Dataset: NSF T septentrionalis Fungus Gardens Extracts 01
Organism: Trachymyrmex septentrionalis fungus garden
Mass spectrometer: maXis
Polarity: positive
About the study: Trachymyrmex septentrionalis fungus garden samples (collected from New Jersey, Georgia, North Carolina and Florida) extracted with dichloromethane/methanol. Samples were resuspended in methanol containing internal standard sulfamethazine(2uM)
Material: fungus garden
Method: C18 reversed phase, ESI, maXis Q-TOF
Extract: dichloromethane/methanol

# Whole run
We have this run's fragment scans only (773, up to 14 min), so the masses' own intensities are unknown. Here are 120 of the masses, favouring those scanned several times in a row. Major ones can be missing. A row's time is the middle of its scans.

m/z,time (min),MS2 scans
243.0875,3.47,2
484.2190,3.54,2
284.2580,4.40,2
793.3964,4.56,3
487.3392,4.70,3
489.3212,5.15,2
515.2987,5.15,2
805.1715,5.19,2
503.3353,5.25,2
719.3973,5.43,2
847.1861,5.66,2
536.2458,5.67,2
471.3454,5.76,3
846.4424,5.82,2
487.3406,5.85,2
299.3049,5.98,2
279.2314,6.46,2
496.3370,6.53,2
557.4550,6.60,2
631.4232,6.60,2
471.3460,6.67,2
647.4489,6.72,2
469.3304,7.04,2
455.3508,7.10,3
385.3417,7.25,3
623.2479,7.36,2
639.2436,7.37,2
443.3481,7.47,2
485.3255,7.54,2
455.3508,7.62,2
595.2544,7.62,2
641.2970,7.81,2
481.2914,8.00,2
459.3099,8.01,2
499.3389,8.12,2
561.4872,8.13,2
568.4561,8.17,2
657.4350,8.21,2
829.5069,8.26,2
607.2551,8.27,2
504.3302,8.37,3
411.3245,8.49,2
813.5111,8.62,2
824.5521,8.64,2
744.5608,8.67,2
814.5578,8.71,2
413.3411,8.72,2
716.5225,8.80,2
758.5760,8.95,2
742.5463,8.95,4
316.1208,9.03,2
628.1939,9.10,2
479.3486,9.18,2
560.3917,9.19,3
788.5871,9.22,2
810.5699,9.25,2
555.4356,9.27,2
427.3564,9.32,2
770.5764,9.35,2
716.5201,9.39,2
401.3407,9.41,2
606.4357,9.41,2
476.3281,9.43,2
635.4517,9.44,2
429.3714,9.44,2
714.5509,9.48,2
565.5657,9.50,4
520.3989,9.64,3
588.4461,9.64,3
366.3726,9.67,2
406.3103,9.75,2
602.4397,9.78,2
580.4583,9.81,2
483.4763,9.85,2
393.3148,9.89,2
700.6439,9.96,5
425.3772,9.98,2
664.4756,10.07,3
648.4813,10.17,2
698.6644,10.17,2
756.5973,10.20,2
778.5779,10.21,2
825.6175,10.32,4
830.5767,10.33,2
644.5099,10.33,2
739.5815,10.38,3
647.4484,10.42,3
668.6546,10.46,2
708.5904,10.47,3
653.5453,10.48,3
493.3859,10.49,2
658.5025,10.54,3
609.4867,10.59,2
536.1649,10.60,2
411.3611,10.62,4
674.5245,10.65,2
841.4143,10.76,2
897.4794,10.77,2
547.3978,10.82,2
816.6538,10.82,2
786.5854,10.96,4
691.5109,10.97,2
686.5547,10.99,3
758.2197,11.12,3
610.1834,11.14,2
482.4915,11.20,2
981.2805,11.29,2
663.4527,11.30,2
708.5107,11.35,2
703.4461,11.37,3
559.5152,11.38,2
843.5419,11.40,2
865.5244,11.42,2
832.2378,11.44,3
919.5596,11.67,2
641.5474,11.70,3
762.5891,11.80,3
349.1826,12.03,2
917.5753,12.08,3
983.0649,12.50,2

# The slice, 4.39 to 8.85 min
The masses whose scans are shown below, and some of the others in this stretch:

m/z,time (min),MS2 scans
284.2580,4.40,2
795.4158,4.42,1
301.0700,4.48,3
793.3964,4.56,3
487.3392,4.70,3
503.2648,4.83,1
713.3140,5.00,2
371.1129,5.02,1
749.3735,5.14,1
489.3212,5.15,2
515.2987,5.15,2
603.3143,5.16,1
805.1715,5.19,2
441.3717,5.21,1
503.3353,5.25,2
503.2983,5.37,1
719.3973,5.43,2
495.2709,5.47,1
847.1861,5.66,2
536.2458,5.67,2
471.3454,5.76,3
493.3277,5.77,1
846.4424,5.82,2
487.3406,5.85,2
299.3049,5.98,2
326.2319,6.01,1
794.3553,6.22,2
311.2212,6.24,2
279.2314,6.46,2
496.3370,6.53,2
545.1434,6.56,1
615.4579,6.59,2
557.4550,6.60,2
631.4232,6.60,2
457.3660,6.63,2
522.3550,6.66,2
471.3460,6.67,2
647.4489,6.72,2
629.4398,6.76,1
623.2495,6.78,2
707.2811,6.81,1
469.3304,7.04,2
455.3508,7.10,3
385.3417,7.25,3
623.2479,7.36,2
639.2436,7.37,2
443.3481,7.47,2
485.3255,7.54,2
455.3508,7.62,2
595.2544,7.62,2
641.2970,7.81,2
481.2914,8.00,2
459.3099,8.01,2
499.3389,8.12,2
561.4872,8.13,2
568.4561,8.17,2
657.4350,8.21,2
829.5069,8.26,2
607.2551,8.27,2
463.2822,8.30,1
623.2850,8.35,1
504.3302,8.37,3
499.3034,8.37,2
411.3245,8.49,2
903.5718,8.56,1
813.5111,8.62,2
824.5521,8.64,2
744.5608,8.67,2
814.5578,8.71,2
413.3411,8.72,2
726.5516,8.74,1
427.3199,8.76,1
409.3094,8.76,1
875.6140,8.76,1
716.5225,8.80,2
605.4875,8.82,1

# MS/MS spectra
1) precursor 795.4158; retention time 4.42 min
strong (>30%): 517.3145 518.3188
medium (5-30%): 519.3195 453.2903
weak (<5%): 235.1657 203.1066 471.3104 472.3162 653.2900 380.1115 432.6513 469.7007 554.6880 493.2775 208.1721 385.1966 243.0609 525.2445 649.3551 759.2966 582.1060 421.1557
Tentative composition C41H63O15+. (p = 0.57).
Peak formulas, by exact mass:
  517.3145 C30H45O7+
  203.1066 C13H15O2+

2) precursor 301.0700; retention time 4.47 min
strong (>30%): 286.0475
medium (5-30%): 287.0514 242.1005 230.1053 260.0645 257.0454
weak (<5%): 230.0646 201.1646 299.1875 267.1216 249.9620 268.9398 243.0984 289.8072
Ion formula C16H13O6+; adduct and structure open. (p = 0.99). Likely class: Flavonoids.
Peak formulas, by exact mass:
  286.0475 C15H10O6+•
  257.0454 C14H9O5+ (loss of C2H4O)

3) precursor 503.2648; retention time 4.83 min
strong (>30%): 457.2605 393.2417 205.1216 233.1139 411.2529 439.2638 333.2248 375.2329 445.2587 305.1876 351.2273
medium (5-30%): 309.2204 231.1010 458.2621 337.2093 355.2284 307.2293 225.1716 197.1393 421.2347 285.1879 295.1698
Tentative composition C28H39O8+. A better scan would help confirm this.

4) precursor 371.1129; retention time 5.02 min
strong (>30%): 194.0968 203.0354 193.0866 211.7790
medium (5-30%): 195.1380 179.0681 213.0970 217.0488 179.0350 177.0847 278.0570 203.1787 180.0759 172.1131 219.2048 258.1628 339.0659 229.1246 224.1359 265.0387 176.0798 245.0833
Tentative composition C20H19O7+. A better scan would help confirm this. Much of the strong signal is not assigned to this ion.

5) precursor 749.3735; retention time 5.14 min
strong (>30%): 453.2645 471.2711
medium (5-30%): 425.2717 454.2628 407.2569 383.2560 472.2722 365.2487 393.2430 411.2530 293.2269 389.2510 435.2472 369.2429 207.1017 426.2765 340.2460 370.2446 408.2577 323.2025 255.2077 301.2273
Tentative composition C39H57O14+. (p = 0.58).
Peak formulas, by exact mass:
  453.2645 C28H37O5+
  411.2530 C26H35O4+
  407.2569 C27H35O3+
  393.2430 C26H33O3+
  383.2560 C25H35O3+
  369.2429 C24H33O3+
  365.2487 C25H33O2+
  293.2269 C22H29+
  207.1017 C12H15O3+

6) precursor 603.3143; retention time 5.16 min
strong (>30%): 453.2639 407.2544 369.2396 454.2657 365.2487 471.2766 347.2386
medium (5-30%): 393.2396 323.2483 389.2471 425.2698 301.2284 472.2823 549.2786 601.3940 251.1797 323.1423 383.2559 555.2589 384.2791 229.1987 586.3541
Tentative composition C33H47O10+. A better scan would help confirm this.

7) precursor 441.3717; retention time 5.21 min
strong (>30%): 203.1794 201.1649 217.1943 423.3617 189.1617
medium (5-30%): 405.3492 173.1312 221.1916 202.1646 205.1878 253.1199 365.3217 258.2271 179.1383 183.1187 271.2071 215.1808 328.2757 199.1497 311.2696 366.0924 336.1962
Ion formula C30H49O2+; adduct and structure open.

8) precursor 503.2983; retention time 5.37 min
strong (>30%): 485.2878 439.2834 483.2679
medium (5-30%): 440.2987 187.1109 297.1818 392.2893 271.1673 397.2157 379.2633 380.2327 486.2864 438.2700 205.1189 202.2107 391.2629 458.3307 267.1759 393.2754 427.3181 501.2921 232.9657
Neutral losses: H2O to 485.2878, CH2O2 + H2O to 439.2834.

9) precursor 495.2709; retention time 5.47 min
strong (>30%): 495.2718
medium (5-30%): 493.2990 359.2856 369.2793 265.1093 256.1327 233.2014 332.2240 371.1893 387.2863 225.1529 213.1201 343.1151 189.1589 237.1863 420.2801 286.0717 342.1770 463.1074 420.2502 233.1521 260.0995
Tentative composition C28H40NaO6+. This ion alone may not settle the call.

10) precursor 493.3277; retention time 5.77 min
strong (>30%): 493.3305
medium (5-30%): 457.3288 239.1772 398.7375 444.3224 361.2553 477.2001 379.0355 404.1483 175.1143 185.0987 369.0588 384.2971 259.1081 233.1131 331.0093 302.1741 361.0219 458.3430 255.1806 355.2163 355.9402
Tentative composition C30H46NaO4+.

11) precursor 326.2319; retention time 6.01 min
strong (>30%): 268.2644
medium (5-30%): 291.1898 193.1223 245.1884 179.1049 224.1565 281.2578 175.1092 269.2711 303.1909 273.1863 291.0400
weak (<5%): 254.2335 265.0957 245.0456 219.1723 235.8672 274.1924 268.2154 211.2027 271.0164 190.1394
Tentative composition C18H32NO4+. Much of the strong signal is not assigned to this ion.

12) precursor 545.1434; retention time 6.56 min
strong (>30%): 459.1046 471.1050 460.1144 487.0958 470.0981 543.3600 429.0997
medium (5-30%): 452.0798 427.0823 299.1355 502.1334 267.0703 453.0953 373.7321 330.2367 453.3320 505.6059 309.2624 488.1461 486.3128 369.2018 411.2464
Tentative composition C30H25O10+.

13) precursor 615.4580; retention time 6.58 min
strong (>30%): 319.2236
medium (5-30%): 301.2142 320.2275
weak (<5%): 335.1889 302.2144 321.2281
Ion formula C36H64NaO6+; adduct and structure open. (p = 0.96). Likely class: Fatty Acyls.
Peak formulas, by exact mass:
  319.2236 C18H32NaO3+
  301.2142 C18H30NaO2+

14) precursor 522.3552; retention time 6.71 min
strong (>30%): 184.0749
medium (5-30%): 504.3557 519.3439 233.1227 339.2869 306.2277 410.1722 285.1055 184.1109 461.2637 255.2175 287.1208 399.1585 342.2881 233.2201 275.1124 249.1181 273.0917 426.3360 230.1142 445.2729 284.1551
Ion formula C26H53NO7P+; adduct and structure open. (p = 0.97). Likely class: Glycerophospholipids.
Peak formulas, by exact mass:
  445.2729 C23H42O6P+
  230.1142 C7H21NO5P+
  184.1109 C13H14N+
  184.0749 C12H10NO+

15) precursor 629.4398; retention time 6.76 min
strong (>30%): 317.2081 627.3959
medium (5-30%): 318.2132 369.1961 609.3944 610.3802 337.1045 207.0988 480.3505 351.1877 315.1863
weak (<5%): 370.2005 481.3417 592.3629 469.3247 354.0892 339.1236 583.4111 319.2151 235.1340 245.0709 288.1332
Tentative composition C36H62NaO7+. This ion alone may not settle the call. (p = 0.63).
Peak formulas, by exact mass:
  317.2081 C18H30NaO3+
  207.0988 C10H16NaO3+

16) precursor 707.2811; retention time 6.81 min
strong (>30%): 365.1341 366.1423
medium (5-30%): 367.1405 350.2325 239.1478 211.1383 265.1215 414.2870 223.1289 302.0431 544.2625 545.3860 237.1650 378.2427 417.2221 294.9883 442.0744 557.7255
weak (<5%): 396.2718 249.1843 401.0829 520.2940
Tentative composition C40H44NaO10+. (p = 0.57).
Peak formulas, by exact mass:
  417.2221 C31H29O+
  401.0829 C18H18NaO9+
  366.1423 C20H23NaO5+•
  365.1341 C20H22NaO5+
  265.1215 C18H17O2+
  249.1843 C16H25O2+
  239.1478 C10H23O6+

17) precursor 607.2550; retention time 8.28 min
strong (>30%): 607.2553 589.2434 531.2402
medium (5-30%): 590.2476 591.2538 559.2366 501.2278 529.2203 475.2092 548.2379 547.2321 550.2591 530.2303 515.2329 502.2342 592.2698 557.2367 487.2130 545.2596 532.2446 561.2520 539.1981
Ion C35H35N4O6+, likely [M+H]+ of C35H34N4O6; structure open. (p = 0.80). Likely class: Tetrapyrroles and derivatives.
Peak formulas, by exact mass:
  607.2553 precursor
  589.2434 C35H33N4O5+ (loss of H2O)
  557.2367 C31H33N4O6+ (loss of C4H2)
  550.2591 C33H34N4O4+•
  547.2321 C33H31N4O4+ (loss of C2H4O2)
  529.2203 C30H31N3O6+•
  515.2329 C34H31N2O3+ (loss of CH4N2O3)
  502.2342 C29H32N3O5+ (loss of C6H3NO)

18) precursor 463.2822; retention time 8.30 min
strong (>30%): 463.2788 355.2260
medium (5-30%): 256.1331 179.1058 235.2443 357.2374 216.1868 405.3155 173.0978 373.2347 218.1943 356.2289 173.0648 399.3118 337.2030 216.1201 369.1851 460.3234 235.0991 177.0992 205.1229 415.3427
Tentative composition C28H40NaO4+. A better scan would help confirm this.

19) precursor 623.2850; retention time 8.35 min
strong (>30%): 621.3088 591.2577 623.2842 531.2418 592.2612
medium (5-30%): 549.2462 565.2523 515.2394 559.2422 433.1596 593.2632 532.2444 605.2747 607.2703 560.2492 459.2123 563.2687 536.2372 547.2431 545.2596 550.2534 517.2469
Tentative composition C36H39N4O6+. A better scan would help confirm this.

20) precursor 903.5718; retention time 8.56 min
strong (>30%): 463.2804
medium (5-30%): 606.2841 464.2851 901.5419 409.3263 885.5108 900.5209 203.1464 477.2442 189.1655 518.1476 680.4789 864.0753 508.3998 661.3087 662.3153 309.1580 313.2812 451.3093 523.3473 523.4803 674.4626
Tentative composition C56H80NaO8+. This ion alone may not settle the call.

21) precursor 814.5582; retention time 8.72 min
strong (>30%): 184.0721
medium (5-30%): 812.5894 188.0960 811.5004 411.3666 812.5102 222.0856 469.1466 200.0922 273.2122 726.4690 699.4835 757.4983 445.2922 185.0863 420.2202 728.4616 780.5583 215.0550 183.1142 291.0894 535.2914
Ion formula C44H81NO10P+; adduct and structure open. (p = 0.91). Likely class: Glycerophospholipids.
Peak formulas, by exact mass:
  757.4983 C41H74O10P+ (loss of C3H7N)
  726.4690 C39H69NO9P+ (loss of C5H12O)
  215.0550 C9H11O6+
  200.0922 C9H14NO4+
  183.1142 C7H20O3P+

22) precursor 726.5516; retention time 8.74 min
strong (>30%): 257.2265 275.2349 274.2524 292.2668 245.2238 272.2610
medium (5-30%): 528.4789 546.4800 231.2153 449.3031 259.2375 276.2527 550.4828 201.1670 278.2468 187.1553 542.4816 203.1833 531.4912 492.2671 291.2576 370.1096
Ion formula C41H76NO9+; adduct and structure open.

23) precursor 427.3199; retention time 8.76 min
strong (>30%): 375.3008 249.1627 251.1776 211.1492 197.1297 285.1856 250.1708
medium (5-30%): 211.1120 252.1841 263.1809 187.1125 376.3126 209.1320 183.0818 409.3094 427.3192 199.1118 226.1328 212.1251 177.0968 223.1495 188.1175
Tentative composition C28H43O3+. Much of the strong signal is not assigned to this ion.

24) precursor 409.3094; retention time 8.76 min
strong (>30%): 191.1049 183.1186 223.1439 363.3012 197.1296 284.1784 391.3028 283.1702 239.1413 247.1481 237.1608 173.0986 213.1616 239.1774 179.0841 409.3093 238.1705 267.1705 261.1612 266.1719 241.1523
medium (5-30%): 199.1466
Tentative composition C28H41O2+. Much of the strong signal is not assigned to this ion.

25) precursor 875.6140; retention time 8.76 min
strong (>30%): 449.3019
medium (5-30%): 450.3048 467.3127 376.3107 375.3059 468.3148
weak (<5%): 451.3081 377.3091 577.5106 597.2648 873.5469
Tentative composition C56H84NaO6+. (p = 0.82). Likely class: Steroids and steroid derivatives.
Peak formulas, by exact mass:
  467.3127 C28H44NaO4+
  449.3019 C28H42NaO3+
  375.3059 C28H39+

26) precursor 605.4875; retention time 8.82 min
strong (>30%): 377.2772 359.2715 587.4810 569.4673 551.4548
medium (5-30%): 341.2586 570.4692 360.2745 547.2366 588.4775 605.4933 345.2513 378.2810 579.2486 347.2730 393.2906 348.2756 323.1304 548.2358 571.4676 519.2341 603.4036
Tentative composition C36H65N2O5+.

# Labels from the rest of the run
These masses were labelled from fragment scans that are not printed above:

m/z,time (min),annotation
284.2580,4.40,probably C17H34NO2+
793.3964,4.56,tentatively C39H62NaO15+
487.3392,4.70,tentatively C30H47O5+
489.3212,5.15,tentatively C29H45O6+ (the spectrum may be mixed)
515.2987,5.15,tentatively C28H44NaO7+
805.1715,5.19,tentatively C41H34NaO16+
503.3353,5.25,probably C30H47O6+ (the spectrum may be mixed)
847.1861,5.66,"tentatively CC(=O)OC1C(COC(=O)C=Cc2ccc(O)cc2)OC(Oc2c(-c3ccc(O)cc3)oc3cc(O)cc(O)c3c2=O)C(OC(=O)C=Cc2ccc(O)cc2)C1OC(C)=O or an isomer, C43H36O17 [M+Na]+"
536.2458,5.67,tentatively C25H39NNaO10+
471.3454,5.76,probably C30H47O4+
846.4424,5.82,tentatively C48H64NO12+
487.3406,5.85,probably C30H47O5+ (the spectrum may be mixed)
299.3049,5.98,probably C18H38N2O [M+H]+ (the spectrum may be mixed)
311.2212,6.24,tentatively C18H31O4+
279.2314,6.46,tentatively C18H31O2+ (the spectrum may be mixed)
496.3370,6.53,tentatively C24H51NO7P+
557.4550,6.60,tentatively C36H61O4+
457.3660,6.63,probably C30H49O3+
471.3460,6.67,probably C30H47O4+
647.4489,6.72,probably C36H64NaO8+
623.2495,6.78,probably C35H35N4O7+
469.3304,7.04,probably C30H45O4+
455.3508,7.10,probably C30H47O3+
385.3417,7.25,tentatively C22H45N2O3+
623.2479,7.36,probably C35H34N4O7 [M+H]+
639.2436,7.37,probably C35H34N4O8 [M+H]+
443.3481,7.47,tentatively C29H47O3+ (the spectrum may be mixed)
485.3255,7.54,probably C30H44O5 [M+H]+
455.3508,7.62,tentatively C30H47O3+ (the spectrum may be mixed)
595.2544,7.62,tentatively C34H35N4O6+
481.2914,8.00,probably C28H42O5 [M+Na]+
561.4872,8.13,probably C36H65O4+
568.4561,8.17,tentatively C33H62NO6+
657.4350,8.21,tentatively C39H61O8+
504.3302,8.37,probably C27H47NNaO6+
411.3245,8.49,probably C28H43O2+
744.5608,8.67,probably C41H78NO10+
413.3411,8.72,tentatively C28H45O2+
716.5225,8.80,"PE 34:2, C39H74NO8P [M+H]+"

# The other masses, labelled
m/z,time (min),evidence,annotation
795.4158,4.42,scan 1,tentatively C41H63O15+
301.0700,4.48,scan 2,C16H13O6+
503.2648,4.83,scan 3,tentatively C28H39O8+
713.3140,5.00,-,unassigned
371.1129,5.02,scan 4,tentatively C20H19O7+ (the spectrum may be mixed)
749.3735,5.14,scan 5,tentatively C39H57O14+
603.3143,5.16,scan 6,tentatively C33H47O10+
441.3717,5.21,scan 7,probably C30H49O2+
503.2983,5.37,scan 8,unassigned
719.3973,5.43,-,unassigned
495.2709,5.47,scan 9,tentatively C28H40NaO6+
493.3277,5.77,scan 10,tentatively C30H46NaO4+
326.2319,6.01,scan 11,tentatively C18H32NO4+ (the spectrum may be mixed)
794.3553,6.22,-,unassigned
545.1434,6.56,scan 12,tentatively C30H25O10+
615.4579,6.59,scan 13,C36H64NaO6+
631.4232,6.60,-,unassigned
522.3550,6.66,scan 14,C26H53NO7P+
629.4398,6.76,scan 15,tentatively C36H62NaO7+
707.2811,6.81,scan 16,tentatively C40H44NaO10+
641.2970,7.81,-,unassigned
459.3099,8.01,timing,probably [M+H]+ of the molecule that gives 481.2914 (C28H42O5)
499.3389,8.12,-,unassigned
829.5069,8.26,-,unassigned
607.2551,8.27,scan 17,probably C35H34N4O6 [M+H]+
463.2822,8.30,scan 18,tentatively C28H40NaO4+
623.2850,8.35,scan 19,tentatively C36H39N4O6+
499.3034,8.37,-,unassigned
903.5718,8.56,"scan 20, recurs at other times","tentatively C56H80NaO8+ (perhaps background, or a peak's tail)"
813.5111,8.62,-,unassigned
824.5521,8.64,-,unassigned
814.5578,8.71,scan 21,C44H81NO10P+
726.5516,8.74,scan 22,probably C41H76NO9+
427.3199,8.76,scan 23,tentatively C28H43O3+ (the spectrum may be mixed)
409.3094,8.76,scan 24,tentatively C28H41O2+ (the spectrum may be mixed)
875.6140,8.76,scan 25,tentatively C56H84NaO6+
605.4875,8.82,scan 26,tentatively C36H65N2O5+

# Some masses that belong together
- At 8.00 min, 2 masses probably come from one molecule, C28H42O5: 481.2914 [M+Na]+ and 459.3099 [M+H]+.